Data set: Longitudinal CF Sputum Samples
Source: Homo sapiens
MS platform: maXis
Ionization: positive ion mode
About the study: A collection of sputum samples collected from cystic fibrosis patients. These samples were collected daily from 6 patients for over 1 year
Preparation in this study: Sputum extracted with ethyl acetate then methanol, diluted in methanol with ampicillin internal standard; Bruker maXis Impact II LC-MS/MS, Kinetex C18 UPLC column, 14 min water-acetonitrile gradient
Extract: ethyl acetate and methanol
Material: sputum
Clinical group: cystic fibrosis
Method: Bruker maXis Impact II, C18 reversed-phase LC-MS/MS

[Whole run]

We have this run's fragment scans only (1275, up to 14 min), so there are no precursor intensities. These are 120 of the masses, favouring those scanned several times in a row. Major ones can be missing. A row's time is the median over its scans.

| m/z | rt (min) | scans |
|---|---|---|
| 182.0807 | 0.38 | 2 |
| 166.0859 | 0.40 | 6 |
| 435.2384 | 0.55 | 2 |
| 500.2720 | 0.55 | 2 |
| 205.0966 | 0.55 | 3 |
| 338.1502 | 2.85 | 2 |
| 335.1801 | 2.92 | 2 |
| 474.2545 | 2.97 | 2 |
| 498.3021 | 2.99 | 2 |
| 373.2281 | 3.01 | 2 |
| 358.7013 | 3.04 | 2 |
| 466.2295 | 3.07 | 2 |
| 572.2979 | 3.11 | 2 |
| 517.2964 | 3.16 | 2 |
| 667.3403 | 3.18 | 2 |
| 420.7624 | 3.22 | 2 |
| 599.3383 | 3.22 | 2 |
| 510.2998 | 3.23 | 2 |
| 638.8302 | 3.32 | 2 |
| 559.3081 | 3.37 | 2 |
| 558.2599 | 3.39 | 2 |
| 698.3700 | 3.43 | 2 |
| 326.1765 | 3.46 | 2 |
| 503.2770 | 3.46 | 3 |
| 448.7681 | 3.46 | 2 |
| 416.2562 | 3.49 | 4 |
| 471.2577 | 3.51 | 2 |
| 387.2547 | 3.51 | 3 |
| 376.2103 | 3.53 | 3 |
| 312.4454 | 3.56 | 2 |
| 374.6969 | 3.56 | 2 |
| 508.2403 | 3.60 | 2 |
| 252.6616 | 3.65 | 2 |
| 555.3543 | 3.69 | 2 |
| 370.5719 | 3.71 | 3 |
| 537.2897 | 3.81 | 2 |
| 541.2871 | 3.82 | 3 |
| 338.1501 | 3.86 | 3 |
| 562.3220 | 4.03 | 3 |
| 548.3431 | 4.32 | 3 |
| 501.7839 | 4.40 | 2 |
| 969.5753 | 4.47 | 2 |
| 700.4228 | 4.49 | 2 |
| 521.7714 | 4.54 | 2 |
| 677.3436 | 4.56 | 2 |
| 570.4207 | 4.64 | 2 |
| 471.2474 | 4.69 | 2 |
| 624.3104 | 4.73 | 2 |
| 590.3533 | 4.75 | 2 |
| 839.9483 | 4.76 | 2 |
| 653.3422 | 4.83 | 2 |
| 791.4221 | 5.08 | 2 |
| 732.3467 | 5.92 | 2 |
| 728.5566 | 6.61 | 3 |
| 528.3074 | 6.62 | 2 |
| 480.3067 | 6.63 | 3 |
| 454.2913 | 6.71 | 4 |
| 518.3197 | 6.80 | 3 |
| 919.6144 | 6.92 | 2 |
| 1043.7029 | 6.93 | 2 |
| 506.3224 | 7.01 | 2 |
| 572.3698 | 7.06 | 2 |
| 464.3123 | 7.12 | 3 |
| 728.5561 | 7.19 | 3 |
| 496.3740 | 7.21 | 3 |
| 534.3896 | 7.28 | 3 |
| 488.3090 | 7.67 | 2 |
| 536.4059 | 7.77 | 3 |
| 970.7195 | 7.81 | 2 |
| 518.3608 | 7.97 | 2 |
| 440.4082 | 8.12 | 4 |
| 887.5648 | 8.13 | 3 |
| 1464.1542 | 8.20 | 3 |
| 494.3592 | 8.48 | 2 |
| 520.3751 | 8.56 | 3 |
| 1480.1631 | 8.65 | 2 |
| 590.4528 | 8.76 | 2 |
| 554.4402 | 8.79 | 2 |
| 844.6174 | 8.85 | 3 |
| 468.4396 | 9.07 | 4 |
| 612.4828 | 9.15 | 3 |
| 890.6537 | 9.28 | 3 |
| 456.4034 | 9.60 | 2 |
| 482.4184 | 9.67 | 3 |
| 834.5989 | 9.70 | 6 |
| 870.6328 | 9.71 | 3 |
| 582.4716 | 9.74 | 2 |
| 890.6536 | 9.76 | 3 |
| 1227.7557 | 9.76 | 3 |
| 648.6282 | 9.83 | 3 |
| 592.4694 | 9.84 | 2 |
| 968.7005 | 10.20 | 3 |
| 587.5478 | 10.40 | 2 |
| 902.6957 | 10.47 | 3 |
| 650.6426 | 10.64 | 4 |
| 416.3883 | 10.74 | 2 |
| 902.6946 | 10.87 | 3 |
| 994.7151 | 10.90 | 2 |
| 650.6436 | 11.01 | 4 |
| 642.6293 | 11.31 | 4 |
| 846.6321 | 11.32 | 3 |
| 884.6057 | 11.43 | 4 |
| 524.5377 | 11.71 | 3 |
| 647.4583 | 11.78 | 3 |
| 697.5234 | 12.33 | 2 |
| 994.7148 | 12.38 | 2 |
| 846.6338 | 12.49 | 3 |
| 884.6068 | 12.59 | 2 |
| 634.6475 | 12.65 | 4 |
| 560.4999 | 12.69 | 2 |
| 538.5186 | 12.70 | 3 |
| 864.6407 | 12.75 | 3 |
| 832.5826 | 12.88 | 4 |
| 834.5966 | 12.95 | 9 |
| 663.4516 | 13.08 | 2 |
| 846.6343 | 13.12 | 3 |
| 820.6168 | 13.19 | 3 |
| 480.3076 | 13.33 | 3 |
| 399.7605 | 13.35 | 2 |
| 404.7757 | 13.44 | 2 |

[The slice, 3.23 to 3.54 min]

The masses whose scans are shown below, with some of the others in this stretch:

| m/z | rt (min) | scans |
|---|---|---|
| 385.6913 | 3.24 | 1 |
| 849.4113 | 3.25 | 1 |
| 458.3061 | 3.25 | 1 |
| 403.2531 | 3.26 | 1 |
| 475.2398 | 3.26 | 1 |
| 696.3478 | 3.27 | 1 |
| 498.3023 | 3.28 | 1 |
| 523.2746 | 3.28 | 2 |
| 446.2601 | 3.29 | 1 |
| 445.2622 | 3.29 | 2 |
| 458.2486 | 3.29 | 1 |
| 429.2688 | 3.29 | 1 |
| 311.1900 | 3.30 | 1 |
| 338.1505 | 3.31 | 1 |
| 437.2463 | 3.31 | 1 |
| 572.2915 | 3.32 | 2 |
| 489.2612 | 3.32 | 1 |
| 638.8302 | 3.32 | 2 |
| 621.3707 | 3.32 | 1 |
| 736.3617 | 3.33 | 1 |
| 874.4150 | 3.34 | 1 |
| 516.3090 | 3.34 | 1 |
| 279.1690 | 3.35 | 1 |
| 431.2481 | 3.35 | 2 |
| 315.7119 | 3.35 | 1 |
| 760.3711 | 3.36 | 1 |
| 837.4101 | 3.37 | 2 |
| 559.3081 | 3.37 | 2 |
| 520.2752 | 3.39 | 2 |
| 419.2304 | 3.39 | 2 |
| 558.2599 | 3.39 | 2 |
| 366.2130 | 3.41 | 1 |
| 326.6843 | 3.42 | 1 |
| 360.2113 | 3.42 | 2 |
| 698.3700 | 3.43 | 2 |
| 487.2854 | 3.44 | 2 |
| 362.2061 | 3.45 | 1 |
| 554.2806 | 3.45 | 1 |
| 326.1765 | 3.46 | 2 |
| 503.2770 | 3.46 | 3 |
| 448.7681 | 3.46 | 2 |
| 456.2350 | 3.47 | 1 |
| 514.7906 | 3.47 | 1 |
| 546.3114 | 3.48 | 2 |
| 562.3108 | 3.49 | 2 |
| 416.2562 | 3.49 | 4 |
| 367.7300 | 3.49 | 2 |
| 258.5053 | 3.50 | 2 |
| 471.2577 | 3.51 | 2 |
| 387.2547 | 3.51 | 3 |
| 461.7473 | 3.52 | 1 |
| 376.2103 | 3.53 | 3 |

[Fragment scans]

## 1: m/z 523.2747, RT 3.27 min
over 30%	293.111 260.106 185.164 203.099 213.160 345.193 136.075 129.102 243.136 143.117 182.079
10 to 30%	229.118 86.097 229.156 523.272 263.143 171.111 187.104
Likely formula C25H38N4O8 ([M+H]+, ion C25H39N4O8+).
Annotated peaks: m/z 86.097 C5H12N+; m/z 129.102 C6H13N2O+; m/z 136.075 C8H10NO+; m/z 143.117 C7H15N2O+; m/z 182.079 C7H10N4O2+•; m/z 185.164 C10H21N2O+; m/z 213.160 C11H21N2O2+; m/z 229.118 C10H17N2O4+; m/z 243.136 C14H17N3O+•; m/z 260.106 C18H14NO+; m/z 263.143 C19H19O+; m/z 345.193 C20H27NO4+•; m/z 523.272 precursor

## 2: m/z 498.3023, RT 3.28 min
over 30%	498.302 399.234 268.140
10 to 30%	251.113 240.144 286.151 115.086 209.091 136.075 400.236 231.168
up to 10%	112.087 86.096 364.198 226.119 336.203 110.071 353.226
Likely formula C22H39N7O6 ([M+H]+, ion C22H40N7O6+). Class: Polypeptides.
Annotated peaks: m/z 86.096 C5H12N+; m/z 110.071 C5H8N3+; m/z 112.087 C5H10N3+; m/z 115.086 C5H11N2O+; m/z 136.075 C8H10NO+; m/z 209.091 C10H13N2O3+; m/z 226.119 C10H16N3O3+; m/z 251.113 C11H15N4O3+; m/z 268.140 C11H18N5O3+; m/z 286.151 C11H20N5O4+; m/z 336.203 C16H26N5O3+ loss of C6H14N2O3; m/z 399.234 C17H31N6O5+ loss of C5H9NO; m/z 498.302 precursor
Candidates for C22H39N7O6 [M+H]+, with the chance of each: 0.12 CC(C)CC(NC(=O)C(CCCNC(=N)N)NC(=O)C1CCC(=O)N1)C(=O)NC(C(=O)O)C(C)C (in silico); 0.05 CCC(C)C(NC(=O)C(CCCNC(=N)N)NC(=O)C1CCC(=O)N1)C(=O)NC(C(=O)O)C(C)C (in silico); 0.83 other

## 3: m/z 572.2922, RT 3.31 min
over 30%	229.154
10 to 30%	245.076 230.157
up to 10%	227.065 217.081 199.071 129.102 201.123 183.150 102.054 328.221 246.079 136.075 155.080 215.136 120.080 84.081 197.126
Likely formula C25H41N5O10 ([M+H]+, ion C25H42N5O10+).
Annotated peaks: m/z 129.102 C6H13N2O+; m/z 199.071 C8H11N2O4+; m/z 217.081 C8H13N2O5+; m/z 227.065 C9H11N2O5+; m/z 229.154 C11H21N2O3+; m/z 245.076 C9H13N2O6+

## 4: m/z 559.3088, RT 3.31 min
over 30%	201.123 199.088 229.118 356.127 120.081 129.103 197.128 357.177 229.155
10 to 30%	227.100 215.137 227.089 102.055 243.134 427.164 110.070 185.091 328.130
Ion formula probably C24H43N6O9+. A better scan would help confirm this.
Annotated peaks: m/z 102.055 C4H8NO2+; m/z 110.070 C5H8N3+; m/z 120.081 C8H10N+; m/z 129.103 C6H13N2O+; m/z 185.091 C8H13N2O3+; m/z 197.128 C10H17N2O2+; m/z 201.123 C9H17N2O3+; m/z 227.089 C9H13N3O4+•; m/z 229.118 C10H17N2O4+; m/z 357.177 C15H25N4O6+

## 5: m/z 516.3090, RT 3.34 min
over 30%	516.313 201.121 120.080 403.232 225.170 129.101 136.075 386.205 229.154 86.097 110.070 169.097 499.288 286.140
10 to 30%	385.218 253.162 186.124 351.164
Small ions: 169.097 C8H13N2O2+, 136.075 C8H10NO+, 110.070 C5H8N3+, 86.097 C5H12N+.

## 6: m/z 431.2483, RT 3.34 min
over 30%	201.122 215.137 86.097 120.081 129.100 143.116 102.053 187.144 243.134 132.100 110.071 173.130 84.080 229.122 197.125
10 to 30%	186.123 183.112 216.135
Small ions: 120.081 C8H10N+, 110.071 C5H8N3+, 86.097 C5H12N+, 84.080 C5H10N+.

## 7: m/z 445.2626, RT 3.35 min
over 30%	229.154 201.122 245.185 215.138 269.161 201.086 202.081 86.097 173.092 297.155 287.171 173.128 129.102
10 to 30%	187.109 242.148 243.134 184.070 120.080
Small ions: 173.128 C8H17N2O2+, 173.092 C7H13N2O3+, 129.102 C6H13N2O+, 120.080 C8H10N+.

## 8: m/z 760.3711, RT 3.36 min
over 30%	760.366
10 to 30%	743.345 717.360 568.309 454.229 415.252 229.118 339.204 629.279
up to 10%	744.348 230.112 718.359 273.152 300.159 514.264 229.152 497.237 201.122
Mass differences fit NH3 to 743.345, C2H2O to 718.359.

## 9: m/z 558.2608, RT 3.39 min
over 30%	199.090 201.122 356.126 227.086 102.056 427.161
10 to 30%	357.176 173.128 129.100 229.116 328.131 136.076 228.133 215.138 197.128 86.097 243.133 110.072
Small ions: 173.128 C8H17N2O2+, 136.076 C8H10NO+.

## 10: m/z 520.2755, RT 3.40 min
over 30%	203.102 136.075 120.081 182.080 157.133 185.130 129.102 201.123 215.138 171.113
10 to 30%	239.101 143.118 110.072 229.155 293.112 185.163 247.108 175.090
Ion formula probably C25H38N5O7+. A better scan would help confirm this.
Annotated peaks: m/z 120.081 C8H10N+; m/z 129.102 C6H13N2O+; m/z 136.075 C8H10NO+; m/z 143.118 C7H15N2O+; m/z 157.133 C8H17N2O+; m/z 171.113 C8H15N2O2+; m/z 182.080 C9H12NO3+; m/z 201.123 C9H17N2O3+; m/z 203.102 C8H15N2O4+; m/z 215.138 C10H19N2O3+; m/z 239.101 C11H15N2O4+; m/z 293.112 C14H17N2O5+

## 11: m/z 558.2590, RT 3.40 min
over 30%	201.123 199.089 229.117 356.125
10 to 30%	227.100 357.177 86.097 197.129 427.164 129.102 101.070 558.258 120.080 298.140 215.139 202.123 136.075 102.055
Small ions: 136.075 C8H10NO+, 120.080 C8H10N+, 102.055 C4H8NO2+, 101.070 C4H9N2O+.

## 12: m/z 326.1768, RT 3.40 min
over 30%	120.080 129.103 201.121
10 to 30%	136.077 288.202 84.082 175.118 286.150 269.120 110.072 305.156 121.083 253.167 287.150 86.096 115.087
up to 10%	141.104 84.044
Small ions: 120.080 C8H10N+, 115.087 C5H11N2O+, 86.096 C5H12N+, 84.044 C4H6NO+.

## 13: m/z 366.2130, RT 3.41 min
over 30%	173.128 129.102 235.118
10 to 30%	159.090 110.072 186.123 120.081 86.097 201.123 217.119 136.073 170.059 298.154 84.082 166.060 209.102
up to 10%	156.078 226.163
Small ions: 129.102 C6H13N2O+, 120.081 C8H10N+, 86.097 C5H12N+. Candidate ion formulas, none certain: C17H28N5O4+, score 0.15.

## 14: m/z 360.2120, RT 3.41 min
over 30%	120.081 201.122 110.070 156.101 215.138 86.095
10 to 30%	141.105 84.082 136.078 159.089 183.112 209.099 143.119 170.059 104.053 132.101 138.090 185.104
Likely formula C16H29N3O6 ([M+H]+, ion C16H30N3O6+).
Annotated peaks: m/z 120.081 C8H10N+; m/z 132.101 C6H14NO2+; m/z 138.090 C8H12NO+; m/z 156.101 C8H14NO2+; m/z 170.059 C11H8NO+; m/z 183.112 C9H15N2O2+ loss of C7H15NO4; m/z 201.122 C9H17N2O3+ loss of C7H13NO3; m/z 215.138 C10H19N2O3+ loss of C6H11NO3

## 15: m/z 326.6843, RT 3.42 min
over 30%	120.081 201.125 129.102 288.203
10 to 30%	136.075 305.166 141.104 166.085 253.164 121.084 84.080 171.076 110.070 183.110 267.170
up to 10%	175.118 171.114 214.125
Small ions: 120.081 C8H10N+, 84.080 C5H10N+.

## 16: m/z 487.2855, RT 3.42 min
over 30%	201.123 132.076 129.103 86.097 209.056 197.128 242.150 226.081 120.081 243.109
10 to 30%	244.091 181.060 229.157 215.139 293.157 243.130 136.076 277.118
Ion formula probably C21H39N6O7+.
Annotated peaks: m/z 86.097 C5H12N+; m/z 120.081 C8H10N+; m/z 129.103 C6H13N2O+; m/z 132.076 C4H10N3O2+; m/z 136.076 C8H10NO+; m/z 181.060 C8H9N2O3+; m/z 197.128 C10H17N2O2+; m/z 201.123 C9H17N2O3+; m/z 215.139 C10H19N2O3+; m/z 226.081 C7H10N6O3+•; m/z 229.157 C16H21O+; m/z 243.109 C9H15N4O4+; m/z 243.130 C6H19N4O6+; m/z 244.091 C9H14N3O5+

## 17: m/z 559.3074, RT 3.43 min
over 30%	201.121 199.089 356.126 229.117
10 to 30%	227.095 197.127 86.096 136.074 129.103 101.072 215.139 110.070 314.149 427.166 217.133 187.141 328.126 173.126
Ion formula probably C24H43N6O9+. A better scan would help confirm this.
Annotated peaks: m/z 86.096 C5H12N+; m/z 110.070 C5H8N3+; m/z 129.103 C6H13N2O+; m/z 136.074 C6H8N4+•; m/z 197.127 C8H15N5O+•; m/z 215.139 C10H19N2O3+; m/z 217.133 C13H17N2O+; m/z 229.117 C10H17N2O4+; m/z 328.126 C14H20N2O7+•

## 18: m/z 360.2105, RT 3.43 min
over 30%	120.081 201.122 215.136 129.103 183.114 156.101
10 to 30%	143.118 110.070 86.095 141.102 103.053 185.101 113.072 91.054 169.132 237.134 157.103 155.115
Ion formula probably C16H30N3O6+. A better scan would help confirm this.

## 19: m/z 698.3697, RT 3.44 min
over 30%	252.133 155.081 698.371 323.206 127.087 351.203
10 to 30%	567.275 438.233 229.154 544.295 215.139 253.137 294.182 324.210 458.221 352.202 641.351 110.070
Likely formula C31H51N7O11 ([M+H]+, ion C31H52N7O11+).
Annotated peaks: m/z 110.070 C5H8N3+; m/z 127.087 C6H11N2O+; m/z 155.081 C7H11N2O2+; m/z 215.139 C10H19N2O3+; m/z 229.154 C11H21N2O3+; m/z 252.133 C12H18N3O3+; m/z 567.275 C25H39N6O9+ loss of C6H13NO2; m/z 641.351 C29H49N6O10+ loss of C2H3NO; m/z 698.371 precursor

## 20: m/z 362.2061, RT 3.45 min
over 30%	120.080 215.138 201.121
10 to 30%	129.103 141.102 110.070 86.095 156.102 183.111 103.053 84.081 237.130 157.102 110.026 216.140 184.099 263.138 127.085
Likely formula C19H27N3O4 ([M+H]+, ion C19H28N3O4+).
Annotated peaks: m/z 84.081 C5H10N+; m/z 103.053 C8H7+; m/z 110.070 C5H8N3+; m/z 120.080 C8H10N+; m/z 141.102 C7H13N2O+; m/z 156.102 C8H14NO2+; m/z 184.099 C12H12N2+•; m/z 215.138 C10H19N2O3+ loss of C9H9NO; m/z 263.138 C14H19N2O3+ loss of C5H9NO
Candidates for C19H27N3O4 [M+H]+, with the chance of each: 0.18 Phe-Pro-Val, CC(C)C(NC(=O)C1CCCN1C(=O)C(N)Cc1ccccc1)C(=O)O; 0.03 CCOC(=O)C(C)NC(=O)C1CCCN1C(=O)C(N)Cc1ccccc1 (in silico); 0.79 other

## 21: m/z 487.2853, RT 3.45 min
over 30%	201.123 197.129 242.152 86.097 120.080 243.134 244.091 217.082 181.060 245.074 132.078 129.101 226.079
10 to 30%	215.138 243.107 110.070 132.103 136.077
Unassigned.

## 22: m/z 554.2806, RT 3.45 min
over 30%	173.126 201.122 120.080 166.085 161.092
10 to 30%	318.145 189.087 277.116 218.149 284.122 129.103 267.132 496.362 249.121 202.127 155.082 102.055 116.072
Likely formula C25H39N5O9 ([M+H]+, ion C25H40N5O9+).
Annotated peaks: m/z 102.055 C4H8NO2+; m/z 120.080 C8H10N+; m/z 155.082 C7H11N2O2+; m/z 161.092 C6H13N2O3+; m/z 166.085 C9H12NO2+; m/z 189.087 C7H13N2O4+; m/z 201.122 C9H17N2O3+; m/z 218.149 C9H20N3O3+; m/z 277.116 C12H15N5O3+•; m/z 318.145 C16H20N3O4+

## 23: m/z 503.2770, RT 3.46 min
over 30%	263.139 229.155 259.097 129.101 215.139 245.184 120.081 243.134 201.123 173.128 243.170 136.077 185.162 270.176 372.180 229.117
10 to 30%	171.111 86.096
Small ions: 120.081 C8H10N+, 86.096 C5H12N+.

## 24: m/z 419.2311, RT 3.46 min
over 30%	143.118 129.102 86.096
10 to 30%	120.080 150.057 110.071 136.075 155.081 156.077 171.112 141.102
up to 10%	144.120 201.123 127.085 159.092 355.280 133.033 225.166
Small ions: 156.077 C6H10N3O2+, 155.081 C7H11N2O2+, 143.118 C7H15N2O+, 129.102 C6H13N2O+, 120.080 C8H10N+, 110.071 C5H8N3+, 86.096 C5H12N+.

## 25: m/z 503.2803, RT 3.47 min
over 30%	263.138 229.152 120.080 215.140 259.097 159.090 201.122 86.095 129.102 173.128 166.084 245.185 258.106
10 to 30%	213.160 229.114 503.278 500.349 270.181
Small ions: 173.128 C8H17N2O2+, 129.102 C6H13N2O+, 120.080 C8H10N+.

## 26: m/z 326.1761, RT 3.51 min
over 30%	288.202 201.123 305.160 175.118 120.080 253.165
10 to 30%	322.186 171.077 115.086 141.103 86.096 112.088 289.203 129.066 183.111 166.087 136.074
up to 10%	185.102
Small ions: 120.080 C8H10N+, 115.086 C5H11N2O+, 86.096 C5H12N+.

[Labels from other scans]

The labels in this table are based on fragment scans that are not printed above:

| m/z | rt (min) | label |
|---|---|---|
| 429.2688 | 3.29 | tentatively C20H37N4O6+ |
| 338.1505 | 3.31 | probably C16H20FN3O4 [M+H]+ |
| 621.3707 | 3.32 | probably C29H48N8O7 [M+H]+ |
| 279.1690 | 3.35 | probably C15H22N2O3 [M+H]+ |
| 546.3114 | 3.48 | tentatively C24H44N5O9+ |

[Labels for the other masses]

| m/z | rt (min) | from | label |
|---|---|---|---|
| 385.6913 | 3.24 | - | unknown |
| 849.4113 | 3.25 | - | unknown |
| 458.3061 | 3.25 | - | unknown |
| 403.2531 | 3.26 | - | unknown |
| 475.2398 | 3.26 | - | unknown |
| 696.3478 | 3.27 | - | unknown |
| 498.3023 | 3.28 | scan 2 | probably C22H39N7O6 [M+H]+ |
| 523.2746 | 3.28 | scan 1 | probably C25H38N4O8 [M+H]+ |
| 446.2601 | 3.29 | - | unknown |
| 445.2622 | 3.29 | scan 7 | unknown |
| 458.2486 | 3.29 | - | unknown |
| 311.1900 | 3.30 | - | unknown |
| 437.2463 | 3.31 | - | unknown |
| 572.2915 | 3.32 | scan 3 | probably C25H41N5O10 [M+H]+ |
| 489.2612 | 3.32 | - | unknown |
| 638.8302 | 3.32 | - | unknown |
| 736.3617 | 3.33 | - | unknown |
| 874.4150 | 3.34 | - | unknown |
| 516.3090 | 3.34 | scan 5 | unknown |
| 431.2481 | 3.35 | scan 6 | unknown |
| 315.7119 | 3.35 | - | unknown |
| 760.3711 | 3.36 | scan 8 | unknown |
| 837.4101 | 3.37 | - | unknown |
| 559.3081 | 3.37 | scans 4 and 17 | tentatively C24H43N6O9+ |
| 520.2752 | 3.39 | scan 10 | tentatively C25H38N5O7+ |
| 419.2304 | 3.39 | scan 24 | unknown |
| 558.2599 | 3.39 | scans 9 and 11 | unknown |
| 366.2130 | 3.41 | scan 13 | unknown |
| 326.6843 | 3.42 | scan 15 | unknown |
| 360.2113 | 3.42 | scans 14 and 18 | probably C16H29N3O6 [M+H]+ |
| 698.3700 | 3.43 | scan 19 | probably C31H51N7O11 [M+H]+ |
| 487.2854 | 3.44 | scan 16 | tentatively C21H39N6O7+ |
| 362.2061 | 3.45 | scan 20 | probably C19H27N3O4 [M+H]+ |
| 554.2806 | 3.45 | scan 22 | probably C25H39N5O9 [M+H]+ |
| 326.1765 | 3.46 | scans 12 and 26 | unknown |
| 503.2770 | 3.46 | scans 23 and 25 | unknown |
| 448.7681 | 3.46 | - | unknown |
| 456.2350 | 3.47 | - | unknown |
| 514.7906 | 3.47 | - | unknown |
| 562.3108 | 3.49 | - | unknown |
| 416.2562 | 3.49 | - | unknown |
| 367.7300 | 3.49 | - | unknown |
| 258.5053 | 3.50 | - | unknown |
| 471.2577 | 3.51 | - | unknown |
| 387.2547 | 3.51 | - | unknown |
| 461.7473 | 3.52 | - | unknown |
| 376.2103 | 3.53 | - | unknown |